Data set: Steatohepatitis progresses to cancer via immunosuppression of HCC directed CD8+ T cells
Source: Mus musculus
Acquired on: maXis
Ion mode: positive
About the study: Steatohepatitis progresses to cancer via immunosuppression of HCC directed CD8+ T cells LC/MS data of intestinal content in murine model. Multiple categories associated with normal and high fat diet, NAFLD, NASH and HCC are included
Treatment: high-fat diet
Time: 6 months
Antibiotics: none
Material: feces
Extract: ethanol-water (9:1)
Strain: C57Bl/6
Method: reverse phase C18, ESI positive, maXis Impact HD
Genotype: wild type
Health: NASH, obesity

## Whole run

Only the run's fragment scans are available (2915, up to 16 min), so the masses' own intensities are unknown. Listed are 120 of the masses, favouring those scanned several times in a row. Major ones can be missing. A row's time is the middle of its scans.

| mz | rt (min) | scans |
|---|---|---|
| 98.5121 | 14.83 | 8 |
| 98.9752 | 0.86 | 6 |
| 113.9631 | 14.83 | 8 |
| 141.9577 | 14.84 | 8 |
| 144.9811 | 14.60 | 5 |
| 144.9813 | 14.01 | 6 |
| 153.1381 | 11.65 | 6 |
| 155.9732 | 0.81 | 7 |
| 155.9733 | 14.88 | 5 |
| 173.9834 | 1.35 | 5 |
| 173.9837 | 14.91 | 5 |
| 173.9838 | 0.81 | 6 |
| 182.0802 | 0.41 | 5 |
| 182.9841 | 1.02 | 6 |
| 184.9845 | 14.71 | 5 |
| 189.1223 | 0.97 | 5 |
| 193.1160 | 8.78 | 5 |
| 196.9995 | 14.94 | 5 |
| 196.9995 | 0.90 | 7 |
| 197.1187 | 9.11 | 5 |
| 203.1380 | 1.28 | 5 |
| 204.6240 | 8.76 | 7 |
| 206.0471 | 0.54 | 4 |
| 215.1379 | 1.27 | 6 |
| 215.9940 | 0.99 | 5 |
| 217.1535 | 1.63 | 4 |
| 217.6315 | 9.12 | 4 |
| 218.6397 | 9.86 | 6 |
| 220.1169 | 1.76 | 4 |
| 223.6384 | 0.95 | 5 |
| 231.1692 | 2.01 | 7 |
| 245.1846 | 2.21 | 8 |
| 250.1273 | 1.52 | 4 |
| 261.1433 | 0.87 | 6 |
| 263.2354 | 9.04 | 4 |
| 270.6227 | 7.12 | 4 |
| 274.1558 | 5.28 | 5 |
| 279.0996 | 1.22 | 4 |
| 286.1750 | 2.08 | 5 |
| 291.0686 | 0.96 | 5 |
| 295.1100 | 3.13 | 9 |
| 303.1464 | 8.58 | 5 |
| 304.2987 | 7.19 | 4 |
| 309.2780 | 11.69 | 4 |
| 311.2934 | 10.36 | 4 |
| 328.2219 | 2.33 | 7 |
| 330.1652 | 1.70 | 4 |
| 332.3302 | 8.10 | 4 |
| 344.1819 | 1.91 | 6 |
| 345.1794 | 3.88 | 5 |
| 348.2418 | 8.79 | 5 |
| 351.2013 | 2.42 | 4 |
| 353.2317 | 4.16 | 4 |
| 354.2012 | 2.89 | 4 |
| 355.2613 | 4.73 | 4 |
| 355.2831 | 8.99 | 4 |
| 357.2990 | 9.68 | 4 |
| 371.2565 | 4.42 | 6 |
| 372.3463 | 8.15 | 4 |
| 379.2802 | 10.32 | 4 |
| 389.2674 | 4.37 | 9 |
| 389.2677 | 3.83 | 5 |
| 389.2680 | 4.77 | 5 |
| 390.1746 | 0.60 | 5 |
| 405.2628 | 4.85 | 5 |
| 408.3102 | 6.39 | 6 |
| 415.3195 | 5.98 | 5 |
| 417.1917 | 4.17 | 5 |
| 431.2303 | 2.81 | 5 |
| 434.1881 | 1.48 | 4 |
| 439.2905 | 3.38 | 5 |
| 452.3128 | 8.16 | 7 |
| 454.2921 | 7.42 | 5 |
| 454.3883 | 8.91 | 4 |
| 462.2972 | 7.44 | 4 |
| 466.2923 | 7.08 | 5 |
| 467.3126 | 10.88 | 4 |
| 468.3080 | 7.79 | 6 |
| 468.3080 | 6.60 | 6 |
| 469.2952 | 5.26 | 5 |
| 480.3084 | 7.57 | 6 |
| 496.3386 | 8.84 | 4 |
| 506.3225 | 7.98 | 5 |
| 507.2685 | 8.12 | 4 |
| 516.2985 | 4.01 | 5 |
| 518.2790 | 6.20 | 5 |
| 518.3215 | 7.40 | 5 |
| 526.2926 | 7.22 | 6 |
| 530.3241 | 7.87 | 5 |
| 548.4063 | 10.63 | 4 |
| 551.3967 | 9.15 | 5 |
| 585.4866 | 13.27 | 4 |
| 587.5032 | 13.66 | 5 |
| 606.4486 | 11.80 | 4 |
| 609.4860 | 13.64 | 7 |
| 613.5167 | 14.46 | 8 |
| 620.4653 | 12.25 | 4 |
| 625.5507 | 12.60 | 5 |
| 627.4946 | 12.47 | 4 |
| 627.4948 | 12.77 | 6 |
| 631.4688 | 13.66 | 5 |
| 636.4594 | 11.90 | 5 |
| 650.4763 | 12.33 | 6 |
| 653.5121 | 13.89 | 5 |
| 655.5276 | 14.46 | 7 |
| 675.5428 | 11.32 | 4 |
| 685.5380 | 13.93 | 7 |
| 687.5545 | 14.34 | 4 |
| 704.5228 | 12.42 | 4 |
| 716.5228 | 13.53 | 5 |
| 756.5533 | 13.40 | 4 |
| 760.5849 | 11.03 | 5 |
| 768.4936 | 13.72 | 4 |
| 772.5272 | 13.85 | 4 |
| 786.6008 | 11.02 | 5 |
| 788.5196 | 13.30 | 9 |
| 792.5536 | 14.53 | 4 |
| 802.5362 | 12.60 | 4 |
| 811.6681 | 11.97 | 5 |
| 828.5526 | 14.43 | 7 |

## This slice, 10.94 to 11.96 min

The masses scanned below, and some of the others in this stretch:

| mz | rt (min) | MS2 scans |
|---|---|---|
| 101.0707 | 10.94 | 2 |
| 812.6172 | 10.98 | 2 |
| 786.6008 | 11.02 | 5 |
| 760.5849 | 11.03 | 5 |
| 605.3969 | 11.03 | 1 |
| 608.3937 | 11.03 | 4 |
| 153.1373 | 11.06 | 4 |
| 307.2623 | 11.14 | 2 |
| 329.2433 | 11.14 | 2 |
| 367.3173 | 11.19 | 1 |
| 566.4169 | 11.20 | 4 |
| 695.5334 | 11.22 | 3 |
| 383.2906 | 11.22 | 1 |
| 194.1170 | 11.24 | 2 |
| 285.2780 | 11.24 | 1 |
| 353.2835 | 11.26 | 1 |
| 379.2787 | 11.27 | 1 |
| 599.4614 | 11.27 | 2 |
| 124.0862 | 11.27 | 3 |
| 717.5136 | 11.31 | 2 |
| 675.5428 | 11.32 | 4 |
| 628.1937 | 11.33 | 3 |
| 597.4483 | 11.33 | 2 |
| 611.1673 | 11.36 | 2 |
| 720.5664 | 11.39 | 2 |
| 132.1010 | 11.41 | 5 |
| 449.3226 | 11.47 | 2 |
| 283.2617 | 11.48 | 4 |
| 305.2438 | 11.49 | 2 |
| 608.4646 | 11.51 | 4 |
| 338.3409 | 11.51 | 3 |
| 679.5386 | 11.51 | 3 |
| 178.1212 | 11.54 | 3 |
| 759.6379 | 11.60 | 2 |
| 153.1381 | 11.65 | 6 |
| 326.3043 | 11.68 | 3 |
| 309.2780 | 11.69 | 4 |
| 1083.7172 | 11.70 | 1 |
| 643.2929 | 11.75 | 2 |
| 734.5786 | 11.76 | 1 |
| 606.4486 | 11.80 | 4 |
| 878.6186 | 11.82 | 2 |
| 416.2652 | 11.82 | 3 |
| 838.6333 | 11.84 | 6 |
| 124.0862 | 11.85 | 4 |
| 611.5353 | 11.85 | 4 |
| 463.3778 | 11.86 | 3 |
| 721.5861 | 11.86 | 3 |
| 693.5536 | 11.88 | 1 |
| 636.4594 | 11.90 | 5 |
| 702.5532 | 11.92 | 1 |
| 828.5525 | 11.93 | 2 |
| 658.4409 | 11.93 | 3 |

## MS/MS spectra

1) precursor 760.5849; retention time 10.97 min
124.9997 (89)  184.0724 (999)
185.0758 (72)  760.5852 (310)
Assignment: Fragment formulas: 184.0724 C5H15NO4P+, 124.9997 C2H6O4P+. PC 34:1, C42H82NO8P, [M+H]+; phosphatidylcholine by its class-specific fragments. Sum composition; the individual chains are not resolved.

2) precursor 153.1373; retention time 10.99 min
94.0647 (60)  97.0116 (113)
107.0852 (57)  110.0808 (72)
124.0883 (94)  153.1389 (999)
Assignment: Ion formula probably C9H17N2+. A better scan would help confirm this.

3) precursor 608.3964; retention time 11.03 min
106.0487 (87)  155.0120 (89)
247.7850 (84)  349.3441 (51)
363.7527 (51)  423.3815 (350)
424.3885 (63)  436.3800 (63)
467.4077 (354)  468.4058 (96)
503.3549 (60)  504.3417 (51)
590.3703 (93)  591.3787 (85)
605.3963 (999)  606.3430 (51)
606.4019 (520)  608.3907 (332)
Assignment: Ion formula probably C30H59NO9P+. A better scan would help confirm this. Much of the strong signal is not assigned to this ion.

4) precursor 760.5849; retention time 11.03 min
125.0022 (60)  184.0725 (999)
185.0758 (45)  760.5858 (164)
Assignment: Level 3: PC 34:1 | C42H82NO8P | [M+H]+. Only the total of carbons and double bonds is known.

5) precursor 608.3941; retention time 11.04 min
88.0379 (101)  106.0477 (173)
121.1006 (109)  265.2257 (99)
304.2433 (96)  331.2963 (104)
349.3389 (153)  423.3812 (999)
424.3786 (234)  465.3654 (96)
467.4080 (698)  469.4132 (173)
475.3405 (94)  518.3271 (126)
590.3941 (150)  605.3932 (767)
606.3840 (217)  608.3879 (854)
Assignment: Probably LPS 24:1, C30H58NO9P, as [M+H]+. A better scan would help confirm this. (p = 0.71)

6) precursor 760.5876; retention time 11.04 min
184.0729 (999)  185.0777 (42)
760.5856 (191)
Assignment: Ion C42H83NO8P+, likely [M+H]+ of C42H82NO8P; structure open. (p = 0.94)

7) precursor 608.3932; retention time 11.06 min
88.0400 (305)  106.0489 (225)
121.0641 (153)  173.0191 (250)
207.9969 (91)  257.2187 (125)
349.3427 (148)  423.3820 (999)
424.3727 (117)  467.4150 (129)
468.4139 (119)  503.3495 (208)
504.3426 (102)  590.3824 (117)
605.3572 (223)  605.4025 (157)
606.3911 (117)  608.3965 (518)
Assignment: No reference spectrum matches. Formula: undetermined. Mass differences fit H2O to 590.3824. By mass alone: 106.0489 C3H8NO3+, 88.0400 C3H6NO2+.

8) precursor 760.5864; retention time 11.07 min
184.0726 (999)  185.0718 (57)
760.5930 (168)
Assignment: Fragments are those of a phosphatidylcholine. Mass fits PC 34:1, C42H82NO8P, as [M+H]+. Only the total of carbons and double bonds is known.

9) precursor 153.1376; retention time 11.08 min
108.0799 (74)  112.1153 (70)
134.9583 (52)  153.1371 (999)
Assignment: Ion formula probably C9H17N2+.

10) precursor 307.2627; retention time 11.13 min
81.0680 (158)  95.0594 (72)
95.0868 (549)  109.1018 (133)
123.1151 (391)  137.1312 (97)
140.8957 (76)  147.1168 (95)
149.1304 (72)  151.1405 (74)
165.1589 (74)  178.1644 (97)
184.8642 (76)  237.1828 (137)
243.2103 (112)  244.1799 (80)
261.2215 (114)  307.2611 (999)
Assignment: Assigned ions: 237.1828 C15H25O2+, 123.1151 C9H15+, 109.1018 C8H13+. The ion is C20H35O2+.

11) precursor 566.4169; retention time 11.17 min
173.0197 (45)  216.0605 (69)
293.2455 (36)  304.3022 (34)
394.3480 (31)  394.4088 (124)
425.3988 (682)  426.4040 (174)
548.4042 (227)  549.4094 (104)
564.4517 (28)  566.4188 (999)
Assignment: Peaks explained: 548.4042 C29H59NO6P+, 425.3988 C27H53O3+, 216.0605 C5H15NO6P+. [M+H]+ of LPE 24:0, C29H60NO7P (rule-based lipid annotation). The spectrum gives chain length, not branching or attachment site.

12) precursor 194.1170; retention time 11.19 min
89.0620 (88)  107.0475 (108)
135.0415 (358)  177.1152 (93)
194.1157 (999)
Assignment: Ion C11H16NO2+, likely [M+H]+ of C11H15NO2; structure open.

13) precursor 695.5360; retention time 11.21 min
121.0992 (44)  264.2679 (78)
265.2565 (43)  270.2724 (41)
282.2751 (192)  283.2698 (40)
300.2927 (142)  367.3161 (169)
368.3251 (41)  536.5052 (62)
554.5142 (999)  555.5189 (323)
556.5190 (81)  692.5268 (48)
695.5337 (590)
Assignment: A weak lead: PE 31:0, C36H72NO8P, [M+NH4]+. A better scan would help confirm this. (p = 0.62)

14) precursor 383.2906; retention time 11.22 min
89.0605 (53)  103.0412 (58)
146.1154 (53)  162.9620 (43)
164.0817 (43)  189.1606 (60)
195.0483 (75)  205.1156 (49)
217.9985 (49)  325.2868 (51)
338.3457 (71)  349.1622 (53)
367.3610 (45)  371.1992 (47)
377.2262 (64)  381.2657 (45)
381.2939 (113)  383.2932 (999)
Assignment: Ion formula probably C21H44KO3+. Another ion of the same compound would help confirm this.

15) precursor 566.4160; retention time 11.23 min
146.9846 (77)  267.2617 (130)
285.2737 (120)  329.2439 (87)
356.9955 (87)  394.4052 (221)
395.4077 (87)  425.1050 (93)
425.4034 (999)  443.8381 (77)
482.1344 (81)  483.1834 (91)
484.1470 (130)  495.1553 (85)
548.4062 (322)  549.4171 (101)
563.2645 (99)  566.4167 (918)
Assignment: Assigned ions: 548.4062 C29H59NO6P+, 394.4052 C26H52NO+, 146.9846 C4H4O4P+. Ion formula probably C29H61NO7P+.

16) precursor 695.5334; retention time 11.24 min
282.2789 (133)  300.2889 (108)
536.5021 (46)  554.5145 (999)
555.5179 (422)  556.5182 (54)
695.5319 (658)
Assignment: A weak lead: PE 31:0, C36H72NO8P, [M+NH4]+. A better scan would help confirm this. (p = 0.66)

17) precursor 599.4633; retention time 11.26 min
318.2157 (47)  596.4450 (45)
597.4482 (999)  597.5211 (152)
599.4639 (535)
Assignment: Ion formula probably C36H64NaO5+. Another ion of the same compound would help confirm this.

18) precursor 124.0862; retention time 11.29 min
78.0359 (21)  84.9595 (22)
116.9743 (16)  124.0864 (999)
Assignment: The ion is C6H10N3+. A better scan would help confirm this.

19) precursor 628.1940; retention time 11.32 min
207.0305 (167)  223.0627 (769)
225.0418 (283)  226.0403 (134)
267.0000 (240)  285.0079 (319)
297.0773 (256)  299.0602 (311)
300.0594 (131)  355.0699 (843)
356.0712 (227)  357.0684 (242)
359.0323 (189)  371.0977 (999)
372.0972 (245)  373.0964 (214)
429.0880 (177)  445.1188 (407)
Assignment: Reads as siloxane background ion. A better scan would help confirm this. (p = 0.93)

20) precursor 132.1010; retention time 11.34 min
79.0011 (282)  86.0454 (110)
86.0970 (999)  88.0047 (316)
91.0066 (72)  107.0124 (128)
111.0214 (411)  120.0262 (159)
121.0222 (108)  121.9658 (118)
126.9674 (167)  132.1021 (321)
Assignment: Ion C6H14NO2+, likely [M+H]+ of C6H13NO2; structure open. Much of the strong signal is not assigned to this ion.

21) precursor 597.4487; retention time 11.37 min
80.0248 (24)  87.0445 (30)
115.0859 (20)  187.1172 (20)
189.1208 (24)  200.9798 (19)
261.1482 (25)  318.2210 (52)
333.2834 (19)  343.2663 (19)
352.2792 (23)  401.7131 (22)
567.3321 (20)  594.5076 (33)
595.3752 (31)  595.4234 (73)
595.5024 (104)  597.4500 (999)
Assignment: Ion formula probably C38H61O5+. A better scan would help confirm this.

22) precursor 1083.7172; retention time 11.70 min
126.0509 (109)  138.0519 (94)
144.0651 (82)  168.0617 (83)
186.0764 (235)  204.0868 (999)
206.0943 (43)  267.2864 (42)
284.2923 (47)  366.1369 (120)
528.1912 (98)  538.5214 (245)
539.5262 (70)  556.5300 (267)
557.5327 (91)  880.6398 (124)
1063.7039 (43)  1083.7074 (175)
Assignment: Fragments: 204.0868 C8H14NO5+, 186.0764 C8H12NO4+. Ion C54H103N2O19+, likely [M+H]+ of C54H102N2O19; structure open. (p = 0.74)

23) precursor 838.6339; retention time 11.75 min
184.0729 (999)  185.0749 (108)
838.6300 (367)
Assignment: phosphatidylcholine; PC 40:4; C48H88NO8P; [M+H]+. Only the total of carbons and double bonds is known.

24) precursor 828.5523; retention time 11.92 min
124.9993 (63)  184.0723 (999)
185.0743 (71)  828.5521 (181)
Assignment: Peaks explained: 184.0723 C5H15NO4P+, 124.9993 C2H6O4P+. Lipid: PC 40:9 (C48H78NO8P, [M+H]+).

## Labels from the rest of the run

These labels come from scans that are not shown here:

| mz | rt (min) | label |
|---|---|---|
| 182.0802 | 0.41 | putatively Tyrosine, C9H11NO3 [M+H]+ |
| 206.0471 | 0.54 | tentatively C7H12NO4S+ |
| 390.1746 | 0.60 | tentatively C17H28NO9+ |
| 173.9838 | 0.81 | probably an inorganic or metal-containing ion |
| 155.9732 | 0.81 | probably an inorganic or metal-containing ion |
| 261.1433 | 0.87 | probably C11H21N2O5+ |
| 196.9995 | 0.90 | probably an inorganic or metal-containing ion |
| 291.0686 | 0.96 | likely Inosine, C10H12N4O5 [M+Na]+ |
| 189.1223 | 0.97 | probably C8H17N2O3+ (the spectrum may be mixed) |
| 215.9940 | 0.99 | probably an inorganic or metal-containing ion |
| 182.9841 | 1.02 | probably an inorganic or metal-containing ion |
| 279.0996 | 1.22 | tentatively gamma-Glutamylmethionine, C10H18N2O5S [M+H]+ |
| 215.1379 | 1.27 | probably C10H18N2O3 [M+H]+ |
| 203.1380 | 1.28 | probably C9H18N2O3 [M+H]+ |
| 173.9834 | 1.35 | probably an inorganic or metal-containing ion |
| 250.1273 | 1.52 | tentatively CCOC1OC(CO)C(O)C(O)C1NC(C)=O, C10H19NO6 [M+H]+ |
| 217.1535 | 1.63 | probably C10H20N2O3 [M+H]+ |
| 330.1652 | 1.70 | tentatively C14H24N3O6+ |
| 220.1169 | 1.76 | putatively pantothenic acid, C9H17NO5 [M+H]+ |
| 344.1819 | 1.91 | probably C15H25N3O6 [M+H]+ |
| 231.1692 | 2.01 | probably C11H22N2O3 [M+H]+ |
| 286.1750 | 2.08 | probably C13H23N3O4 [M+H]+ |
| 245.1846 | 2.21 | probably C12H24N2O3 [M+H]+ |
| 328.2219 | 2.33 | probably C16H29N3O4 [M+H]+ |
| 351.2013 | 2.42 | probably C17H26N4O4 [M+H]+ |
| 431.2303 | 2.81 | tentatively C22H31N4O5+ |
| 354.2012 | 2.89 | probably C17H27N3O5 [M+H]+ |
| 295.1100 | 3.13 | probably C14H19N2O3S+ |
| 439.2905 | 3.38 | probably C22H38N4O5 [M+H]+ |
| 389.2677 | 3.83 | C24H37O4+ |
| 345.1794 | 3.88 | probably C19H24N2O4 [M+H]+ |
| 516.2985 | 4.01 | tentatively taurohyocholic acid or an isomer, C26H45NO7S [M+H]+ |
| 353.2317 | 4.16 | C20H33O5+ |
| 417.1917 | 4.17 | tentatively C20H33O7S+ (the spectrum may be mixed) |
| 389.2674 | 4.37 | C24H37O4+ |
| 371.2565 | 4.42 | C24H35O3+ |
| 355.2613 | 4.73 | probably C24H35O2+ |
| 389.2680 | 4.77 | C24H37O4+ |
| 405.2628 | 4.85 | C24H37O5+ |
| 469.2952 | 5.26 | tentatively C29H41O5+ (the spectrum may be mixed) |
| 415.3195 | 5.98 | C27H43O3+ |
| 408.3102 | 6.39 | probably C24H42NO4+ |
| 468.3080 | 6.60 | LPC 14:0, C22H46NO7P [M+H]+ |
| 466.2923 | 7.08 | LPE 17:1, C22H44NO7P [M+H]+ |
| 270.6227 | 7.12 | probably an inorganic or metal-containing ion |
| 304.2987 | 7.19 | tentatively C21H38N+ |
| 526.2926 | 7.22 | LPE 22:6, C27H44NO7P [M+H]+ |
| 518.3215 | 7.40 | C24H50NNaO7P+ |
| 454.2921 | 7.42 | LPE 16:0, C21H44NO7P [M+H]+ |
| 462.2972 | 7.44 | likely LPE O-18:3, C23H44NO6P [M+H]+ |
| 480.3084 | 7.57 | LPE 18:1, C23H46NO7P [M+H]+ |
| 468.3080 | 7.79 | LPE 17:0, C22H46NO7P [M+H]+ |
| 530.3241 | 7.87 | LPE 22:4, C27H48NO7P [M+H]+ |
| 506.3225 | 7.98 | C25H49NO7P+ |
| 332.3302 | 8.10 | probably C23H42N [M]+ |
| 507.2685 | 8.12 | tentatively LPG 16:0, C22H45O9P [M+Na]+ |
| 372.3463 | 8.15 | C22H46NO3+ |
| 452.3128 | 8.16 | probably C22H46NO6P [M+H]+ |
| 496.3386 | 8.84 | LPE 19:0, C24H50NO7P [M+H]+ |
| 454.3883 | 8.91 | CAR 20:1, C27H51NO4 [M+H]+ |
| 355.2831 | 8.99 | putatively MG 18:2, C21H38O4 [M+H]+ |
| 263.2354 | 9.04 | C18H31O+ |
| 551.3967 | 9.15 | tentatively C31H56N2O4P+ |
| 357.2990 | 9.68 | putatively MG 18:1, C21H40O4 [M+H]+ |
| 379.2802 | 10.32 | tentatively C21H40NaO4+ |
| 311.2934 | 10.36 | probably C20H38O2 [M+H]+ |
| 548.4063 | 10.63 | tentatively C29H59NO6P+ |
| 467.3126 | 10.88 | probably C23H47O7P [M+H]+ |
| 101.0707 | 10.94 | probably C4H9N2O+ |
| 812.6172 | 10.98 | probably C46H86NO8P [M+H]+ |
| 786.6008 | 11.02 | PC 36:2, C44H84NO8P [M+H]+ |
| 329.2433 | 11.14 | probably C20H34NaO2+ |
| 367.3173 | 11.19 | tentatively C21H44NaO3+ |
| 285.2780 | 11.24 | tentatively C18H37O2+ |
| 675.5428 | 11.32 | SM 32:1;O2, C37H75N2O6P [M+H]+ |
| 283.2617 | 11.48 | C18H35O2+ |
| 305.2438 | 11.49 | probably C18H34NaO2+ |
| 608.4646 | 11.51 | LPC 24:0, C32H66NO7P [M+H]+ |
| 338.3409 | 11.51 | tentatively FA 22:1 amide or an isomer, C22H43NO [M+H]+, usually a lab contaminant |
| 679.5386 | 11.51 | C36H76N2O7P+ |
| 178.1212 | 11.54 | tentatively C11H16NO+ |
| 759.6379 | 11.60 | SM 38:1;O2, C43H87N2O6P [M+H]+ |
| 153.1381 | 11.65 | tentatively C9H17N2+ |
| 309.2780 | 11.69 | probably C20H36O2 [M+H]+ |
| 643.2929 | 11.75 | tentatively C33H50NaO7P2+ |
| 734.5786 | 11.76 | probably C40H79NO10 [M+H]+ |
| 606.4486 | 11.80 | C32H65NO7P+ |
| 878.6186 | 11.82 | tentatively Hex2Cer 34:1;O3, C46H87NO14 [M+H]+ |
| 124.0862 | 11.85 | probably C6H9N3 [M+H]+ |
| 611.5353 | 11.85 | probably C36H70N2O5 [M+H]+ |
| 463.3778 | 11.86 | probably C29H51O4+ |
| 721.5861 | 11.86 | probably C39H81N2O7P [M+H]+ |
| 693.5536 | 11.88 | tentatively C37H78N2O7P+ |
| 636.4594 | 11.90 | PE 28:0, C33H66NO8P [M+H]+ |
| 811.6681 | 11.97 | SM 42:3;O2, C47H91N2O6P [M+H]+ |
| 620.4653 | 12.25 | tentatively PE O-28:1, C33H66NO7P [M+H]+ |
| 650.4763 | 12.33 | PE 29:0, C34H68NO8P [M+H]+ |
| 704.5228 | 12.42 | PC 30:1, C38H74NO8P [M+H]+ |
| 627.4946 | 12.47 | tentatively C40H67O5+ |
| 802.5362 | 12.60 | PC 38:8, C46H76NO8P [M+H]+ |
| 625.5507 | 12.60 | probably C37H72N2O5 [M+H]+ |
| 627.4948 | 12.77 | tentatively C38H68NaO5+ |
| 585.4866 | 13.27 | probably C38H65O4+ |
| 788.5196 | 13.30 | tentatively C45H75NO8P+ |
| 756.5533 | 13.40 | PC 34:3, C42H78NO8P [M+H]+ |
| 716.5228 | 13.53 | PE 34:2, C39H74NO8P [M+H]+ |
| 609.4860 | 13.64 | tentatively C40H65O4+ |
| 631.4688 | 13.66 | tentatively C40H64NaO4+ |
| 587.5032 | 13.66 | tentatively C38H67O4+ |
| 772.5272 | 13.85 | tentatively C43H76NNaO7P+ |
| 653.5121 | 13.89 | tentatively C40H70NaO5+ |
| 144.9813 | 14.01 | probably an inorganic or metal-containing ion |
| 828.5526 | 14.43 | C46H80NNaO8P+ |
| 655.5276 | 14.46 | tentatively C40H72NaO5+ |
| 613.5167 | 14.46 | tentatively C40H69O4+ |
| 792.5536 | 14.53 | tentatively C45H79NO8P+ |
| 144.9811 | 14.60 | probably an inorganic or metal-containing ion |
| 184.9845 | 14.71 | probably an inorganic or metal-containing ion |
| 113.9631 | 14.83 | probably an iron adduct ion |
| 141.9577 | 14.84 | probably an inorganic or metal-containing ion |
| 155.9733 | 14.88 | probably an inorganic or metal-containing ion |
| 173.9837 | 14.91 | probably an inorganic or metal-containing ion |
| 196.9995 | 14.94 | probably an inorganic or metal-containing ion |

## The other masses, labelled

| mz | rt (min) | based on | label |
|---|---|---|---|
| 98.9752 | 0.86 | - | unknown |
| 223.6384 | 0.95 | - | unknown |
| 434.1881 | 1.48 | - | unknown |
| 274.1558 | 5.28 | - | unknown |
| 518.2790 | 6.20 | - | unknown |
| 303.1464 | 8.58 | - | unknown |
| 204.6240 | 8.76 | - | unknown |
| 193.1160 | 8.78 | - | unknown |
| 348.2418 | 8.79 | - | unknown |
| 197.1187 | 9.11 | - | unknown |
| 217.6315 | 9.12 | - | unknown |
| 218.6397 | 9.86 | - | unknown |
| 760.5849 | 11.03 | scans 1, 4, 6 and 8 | PC 34:1, C42H82NO8P [M+H]+ |
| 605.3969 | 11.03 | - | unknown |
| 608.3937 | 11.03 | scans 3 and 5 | likely LPS 24:1, C30H58NO9P [M+H]+ |
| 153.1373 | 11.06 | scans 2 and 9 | tentatively C9H17N2+ |
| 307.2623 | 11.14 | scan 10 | probably C20H35O2+ |
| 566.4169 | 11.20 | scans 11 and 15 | LPE 24:0, C29H60NO7P [M+H]+ |
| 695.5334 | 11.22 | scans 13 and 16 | tentatively PE 31:0, C36H72NO8P [M+NH4]+ |
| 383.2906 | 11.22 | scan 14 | tentatively C21H44KO3+ |
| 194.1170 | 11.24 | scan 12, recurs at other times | probably C11H15NO2 [M+H]+ (perhaps background, or a peak's tail) |
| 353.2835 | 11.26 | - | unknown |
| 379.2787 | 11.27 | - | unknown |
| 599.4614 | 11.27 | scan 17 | tentatively C36H64NaO5+ |
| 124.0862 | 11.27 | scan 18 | probably C6H10N3+ |
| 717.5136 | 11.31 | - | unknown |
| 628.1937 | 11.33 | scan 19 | probably a siloxane background ion |
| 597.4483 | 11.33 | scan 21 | tentatively C38H61O5+ |
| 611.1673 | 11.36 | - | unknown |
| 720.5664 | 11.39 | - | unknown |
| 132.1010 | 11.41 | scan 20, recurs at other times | probably C6H13NO2 [M+H]+ (the spectrum may be mixed) (perhaps background, or a peak's tail) |
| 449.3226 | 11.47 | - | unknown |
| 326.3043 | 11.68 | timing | probably [M+NH4]+ of the molecule that gives 309.2780 (C20H36O2) |
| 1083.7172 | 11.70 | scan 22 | probably C54H102N2O19 [M+H]+ |
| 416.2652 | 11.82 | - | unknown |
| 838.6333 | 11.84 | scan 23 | PC 40:4, C48H88NO8P [M+H]+ |
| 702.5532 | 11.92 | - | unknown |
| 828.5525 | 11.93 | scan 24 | PC 40:9, C48H78NO8P [M+H]+ |
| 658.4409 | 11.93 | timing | probably [M+Na]+ of the molecule that gives 636.4594 (PE 28:0) |
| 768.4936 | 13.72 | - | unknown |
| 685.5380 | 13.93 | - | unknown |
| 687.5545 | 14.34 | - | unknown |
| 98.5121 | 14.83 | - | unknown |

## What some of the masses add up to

- At 11.69 min, 2 masses probably come from one molecule, C20H36O2: 309.2780 [M+H]+ and 326.3043 [M+NH4]+.
- At 11.90 min, 2 masses probably come from one molecule, PE 28:0 (C33H66NO8P): 636.4594 [M+H]+ and 658.4409 [M+Na]+.